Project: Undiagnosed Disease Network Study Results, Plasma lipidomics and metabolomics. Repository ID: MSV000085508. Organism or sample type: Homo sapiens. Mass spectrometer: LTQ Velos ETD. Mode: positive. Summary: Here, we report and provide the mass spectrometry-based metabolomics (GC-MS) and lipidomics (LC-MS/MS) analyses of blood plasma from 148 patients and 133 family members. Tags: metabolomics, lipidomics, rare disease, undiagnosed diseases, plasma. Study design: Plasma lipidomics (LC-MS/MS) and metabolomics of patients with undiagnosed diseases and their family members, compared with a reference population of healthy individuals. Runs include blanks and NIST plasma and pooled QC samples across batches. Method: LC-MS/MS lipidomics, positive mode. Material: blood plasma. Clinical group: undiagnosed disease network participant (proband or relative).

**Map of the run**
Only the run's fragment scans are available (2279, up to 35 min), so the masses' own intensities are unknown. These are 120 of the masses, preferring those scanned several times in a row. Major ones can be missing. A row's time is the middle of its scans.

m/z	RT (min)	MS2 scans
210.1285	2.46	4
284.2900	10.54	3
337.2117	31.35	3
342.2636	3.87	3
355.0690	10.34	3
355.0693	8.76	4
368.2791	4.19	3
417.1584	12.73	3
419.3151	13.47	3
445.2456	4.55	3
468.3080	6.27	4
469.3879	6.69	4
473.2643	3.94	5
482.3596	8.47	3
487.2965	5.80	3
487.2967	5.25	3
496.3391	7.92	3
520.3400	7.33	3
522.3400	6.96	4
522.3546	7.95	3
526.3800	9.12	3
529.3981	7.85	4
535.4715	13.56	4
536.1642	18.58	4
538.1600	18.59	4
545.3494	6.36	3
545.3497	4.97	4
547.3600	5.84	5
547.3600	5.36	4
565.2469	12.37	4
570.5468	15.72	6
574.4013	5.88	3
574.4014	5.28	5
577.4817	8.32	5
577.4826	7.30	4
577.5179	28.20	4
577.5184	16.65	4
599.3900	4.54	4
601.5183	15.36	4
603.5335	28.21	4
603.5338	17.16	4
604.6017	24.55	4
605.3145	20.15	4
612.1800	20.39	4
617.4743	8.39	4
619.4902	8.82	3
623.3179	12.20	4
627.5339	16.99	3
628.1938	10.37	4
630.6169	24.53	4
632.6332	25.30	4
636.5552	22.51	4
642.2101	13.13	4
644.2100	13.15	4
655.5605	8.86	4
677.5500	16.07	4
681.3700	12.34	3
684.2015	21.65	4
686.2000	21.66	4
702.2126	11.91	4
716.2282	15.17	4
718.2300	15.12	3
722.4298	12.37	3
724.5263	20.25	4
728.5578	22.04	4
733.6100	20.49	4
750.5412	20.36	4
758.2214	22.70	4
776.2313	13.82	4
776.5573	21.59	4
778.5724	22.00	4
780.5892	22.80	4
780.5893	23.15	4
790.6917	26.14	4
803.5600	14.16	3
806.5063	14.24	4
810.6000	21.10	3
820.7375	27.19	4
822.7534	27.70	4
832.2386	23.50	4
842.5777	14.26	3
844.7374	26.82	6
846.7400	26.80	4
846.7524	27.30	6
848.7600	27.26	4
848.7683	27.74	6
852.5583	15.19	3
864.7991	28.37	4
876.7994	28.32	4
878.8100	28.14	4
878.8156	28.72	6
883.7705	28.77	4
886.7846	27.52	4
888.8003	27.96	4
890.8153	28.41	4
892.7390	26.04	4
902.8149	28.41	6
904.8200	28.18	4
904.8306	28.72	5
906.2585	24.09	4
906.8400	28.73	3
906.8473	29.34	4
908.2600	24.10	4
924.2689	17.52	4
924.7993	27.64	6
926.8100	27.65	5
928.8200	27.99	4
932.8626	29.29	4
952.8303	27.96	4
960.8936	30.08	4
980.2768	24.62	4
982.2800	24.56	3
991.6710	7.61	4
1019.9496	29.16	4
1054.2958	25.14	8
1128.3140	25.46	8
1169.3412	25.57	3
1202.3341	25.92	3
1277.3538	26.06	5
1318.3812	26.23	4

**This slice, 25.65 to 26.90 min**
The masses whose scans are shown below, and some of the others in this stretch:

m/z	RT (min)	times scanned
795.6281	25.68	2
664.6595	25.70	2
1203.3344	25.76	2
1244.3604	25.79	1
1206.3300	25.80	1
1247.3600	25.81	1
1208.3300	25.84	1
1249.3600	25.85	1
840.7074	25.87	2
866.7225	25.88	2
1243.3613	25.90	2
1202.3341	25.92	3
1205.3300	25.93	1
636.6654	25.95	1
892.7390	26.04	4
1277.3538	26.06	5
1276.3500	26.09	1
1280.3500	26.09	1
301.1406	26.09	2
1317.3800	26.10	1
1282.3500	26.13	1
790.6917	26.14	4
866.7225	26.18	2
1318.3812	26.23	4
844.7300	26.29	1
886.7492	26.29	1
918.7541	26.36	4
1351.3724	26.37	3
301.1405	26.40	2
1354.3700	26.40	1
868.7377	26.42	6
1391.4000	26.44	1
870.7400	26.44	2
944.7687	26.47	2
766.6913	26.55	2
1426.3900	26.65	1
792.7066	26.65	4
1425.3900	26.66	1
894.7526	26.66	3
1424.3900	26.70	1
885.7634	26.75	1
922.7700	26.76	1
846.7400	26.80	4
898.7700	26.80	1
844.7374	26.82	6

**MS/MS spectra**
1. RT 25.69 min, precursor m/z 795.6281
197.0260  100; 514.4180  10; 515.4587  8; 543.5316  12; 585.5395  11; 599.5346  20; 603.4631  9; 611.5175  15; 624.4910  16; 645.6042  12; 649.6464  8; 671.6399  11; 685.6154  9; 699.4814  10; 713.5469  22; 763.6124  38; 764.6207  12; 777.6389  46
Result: Tentative composition C54H83O4+. Much of the strong signal is not assigned to this ion.

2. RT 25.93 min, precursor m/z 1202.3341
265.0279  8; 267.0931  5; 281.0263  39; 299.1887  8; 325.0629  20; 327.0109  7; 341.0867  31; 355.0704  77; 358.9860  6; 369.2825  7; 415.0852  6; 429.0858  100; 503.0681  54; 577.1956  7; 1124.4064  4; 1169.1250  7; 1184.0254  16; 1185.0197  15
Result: Likely siloxane background ion. A better scan would help confirm this. Confidence 0.93.

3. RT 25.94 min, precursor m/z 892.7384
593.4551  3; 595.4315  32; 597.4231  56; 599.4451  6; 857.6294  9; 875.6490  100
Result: Tentative composition C57H98NO6+. Much of the strong signal is not assigned to this ion.

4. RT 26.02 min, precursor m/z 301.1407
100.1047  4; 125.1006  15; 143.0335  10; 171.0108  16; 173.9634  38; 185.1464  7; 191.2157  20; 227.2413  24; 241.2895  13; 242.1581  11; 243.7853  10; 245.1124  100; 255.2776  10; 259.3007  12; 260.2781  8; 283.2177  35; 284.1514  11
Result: The ion is C16H22NaO4+. This ion alone may not settle the call.

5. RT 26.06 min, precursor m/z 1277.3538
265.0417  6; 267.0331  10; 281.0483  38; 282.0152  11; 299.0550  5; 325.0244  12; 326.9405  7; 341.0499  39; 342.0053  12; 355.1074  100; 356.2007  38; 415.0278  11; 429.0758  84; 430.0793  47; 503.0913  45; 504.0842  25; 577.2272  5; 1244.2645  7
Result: Likely siloxane background ion. A better scan would help confirm this. Confidence 0.93.

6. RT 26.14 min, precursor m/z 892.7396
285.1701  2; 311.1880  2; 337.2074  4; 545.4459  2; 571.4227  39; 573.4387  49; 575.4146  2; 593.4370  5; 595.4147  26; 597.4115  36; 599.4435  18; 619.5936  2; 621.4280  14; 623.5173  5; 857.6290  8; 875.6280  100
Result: The ion is C57H98NO6+. A better scan would help confirm this. Much of the strong signal is not assigned to this ion.

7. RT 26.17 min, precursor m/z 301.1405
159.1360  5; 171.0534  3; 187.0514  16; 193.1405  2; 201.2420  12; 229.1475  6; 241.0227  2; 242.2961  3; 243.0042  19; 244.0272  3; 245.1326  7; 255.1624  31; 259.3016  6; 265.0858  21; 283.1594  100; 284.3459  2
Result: Tentative composition C16H22NaO4+. A better scan would help confirm this. Much of the strong signal is not assigned to this ion.

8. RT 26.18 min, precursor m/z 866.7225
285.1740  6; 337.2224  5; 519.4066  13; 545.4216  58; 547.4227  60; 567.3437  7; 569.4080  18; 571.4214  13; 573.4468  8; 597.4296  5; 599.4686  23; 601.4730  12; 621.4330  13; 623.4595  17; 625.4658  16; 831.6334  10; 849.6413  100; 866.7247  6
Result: Tentative composition C55H96NO6+. Confidence 0.78.
Peak assignments:
  866.7247: C55H96NO6+ precursor
  599.4686: C38H63O5+
  571.4214: C35H57NO5+•
  569.4080: C35H55NO5+•
  547.4227: C33H57NO5+•
  545.4216: C34H57O5+

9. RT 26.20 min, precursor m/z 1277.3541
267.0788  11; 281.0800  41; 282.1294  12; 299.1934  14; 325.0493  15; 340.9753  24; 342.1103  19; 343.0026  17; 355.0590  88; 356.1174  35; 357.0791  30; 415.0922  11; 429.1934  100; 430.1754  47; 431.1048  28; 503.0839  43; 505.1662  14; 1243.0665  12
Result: Likely siloxane background ion. A better scan would help confirm this. Confidence 0.93.

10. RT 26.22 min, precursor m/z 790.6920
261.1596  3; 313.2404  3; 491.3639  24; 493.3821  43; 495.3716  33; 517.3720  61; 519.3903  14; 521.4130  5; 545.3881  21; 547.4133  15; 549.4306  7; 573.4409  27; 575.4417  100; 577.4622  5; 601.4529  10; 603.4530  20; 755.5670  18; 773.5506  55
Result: The ion is C49H92NO6+. A better scan would help confirm this. Much of the strong signal is not assigned to this ion.

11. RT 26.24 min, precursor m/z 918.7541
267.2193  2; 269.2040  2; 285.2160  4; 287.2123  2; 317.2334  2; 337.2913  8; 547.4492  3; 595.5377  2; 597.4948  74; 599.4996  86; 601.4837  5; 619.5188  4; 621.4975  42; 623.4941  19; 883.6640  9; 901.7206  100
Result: The ion is C59H100NO6+. A better scan would help confirm this.

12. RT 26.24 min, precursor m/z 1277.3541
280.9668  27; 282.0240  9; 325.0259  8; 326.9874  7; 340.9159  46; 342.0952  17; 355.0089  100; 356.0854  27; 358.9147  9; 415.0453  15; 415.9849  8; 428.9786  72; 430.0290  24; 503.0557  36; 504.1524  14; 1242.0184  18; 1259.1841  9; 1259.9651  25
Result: Likely siloxane background ion. A better scan would help confirm this. Confidence 0.93.

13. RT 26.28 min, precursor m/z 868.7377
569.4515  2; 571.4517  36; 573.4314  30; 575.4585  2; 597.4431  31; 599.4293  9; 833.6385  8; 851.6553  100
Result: The ion is C55H98NO6+. A better scan would help confirm this. Much of the strong signal is not assigned to this ion.

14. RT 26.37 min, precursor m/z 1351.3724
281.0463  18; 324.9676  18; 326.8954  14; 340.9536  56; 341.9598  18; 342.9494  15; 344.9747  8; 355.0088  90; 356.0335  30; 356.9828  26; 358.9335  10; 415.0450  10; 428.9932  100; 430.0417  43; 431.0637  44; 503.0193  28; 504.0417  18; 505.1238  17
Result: Likely siloxane background ion. A better scan would help confirm this. Confidence 0.93.

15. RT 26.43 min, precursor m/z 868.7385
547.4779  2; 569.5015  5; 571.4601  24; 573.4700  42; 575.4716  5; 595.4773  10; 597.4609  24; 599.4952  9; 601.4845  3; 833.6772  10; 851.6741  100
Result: The ion is C55H98NO6+. A better scan would help confirm this. Much of the strong signal is not assigned to this ion.

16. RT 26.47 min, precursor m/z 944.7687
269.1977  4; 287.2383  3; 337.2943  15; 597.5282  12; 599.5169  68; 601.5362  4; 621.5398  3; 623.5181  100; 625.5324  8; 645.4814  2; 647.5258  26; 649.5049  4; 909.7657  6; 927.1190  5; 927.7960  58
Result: Tentative composition C61H102NO6+.
Peak assignments:
  647.5258: C40H71O6+
  625.5324: C45H69O+
  623.5181: C45H67O+
  599.5169: C43H67O+
  597.5282: C43H67N+•

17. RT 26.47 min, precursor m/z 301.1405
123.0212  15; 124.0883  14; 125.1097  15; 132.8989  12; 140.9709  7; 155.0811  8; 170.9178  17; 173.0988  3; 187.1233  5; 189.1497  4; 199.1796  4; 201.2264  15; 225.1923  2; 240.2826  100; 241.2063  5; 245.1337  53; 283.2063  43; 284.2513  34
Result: The ion is C16H22NaO4+. This ion alone may not settle the call. Much of the strong signal is not assigned to this ion.

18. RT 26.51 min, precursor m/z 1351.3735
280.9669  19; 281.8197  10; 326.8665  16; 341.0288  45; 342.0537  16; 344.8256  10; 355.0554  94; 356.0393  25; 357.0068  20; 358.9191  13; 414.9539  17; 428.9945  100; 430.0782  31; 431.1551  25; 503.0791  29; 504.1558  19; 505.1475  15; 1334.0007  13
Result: Likely siloxane background ion. A better scan would help confirm this. Confidence 0.93.

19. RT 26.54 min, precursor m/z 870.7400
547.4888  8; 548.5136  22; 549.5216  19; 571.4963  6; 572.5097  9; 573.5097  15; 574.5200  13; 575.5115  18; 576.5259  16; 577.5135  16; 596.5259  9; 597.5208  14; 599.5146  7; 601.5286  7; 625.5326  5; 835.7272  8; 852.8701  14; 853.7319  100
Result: Tentative composition C55H98NO6+. What was isolated is the M+2 isotope of that ion.

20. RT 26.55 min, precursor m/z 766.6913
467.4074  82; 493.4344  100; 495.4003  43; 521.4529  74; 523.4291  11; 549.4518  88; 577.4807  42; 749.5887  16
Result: The ion is C47H92NO6+.

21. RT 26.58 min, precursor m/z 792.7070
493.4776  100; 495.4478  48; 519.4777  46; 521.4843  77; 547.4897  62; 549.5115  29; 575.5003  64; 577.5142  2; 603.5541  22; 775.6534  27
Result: The ion is C49H94NO6+.

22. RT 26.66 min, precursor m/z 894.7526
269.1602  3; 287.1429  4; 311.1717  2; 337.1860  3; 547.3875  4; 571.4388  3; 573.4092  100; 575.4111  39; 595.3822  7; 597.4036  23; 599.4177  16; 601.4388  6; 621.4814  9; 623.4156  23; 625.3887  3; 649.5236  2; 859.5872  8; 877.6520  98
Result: Tentative composition C57H100NO6+. Much of the strong signal is not assigned to this ion.

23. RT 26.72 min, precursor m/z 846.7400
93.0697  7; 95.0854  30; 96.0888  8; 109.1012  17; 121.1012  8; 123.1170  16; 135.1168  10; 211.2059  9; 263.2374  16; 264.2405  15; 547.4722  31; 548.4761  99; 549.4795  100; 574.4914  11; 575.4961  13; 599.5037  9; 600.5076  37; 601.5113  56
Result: Small ions: 135.1168 C10H15+, 123.1170 C9H15+, 121.1012 C9H13+, 109.1012 C8H13+, 95.0854 C7H11+, 93.0697 C7H9+.

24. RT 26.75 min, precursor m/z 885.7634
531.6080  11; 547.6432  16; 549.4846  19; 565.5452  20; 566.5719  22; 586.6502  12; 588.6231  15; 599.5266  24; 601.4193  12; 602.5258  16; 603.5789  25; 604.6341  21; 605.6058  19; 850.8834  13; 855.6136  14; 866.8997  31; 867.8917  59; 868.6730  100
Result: Tentative composition C55H101N2O6+. This ion alone may not settle the call.

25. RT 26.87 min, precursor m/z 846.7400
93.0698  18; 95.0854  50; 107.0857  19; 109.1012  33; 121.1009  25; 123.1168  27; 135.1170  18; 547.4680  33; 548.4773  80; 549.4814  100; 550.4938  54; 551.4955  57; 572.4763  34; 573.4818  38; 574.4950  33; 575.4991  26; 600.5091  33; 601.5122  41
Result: Small ions: 135.1170 C10H15+, 123.1168 C9H15+, 121.1009 C9H13+, 109.1012 C8H13+, 107.0857 C8H11+, 95.0854 C7H11+, 93.0698 C7H9+.

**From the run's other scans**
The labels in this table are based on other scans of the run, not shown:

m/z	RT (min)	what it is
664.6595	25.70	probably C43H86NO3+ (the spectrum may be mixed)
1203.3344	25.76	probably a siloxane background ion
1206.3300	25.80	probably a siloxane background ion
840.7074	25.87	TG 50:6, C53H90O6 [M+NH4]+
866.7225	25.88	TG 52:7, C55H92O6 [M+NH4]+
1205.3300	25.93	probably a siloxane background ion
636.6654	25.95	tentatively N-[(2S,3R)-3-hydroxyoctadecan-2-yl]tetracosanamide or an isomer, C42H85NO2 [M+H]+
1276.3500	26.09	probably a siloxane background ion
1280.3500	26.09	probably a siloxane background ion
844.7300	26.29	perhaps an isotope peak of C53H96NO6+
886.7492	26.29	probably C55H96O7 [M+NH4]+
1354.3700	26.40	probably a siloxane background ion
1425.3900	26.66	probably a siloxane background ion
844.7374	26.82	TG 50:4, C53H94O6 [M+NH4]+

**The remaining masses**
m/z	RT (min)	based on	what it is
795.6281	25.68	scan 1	tentatively C54H83O4+ (the spectrum may be mixed)
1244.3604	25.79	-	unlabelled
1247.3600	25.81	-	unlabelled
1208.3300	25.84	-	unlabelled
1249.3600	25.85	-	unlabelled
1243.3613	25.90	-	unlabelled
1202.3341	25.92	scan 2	probably a siloxane background ion
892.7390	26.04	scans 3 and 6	tentatively C57H98NO6+ (the spectrum may be mixed)
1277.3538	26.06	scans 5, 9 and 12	probably a siloxane background ion
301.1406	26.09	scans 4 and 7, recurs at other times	probably C16H22NaO4+ (perhaps background, or a peak's tail)
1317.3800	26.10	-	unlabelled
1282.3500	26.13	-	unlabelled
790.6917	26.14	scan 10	probably C49H92NO6+ (the spectrum may be mixed)
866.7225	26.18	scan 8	tentatively C55H96NO6+
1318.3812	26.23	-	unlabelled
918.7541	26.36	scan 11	probably C59H100NO6+
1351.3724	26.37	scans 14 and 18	probably a siloxane background ion
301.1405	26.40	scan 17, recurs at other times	probably C16H22NaO4+ (the spectrum may be mixed) (perhaps background, or a peak's tail)
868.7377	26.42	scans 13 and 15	probably C55H98NO6+ (the spectrum may be mixed)
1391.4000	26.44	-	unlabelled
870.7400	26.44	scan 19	perhaps an isotope peak of C55H98NO6+
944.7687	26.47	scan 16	tentatively C61H102NO6+
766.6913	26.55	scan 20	probably C47H92NO6+
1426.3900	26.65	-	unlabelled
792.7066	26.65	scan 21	probably C49H94NO6+
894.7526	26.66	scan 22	tentatively C57H100NO6+ (the spectrum may be mixed)
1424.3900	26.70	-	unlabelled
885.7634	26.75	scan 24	tentatively C55H101N2O6+
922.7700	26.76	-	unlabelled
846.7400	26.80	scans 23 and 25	unlabelled
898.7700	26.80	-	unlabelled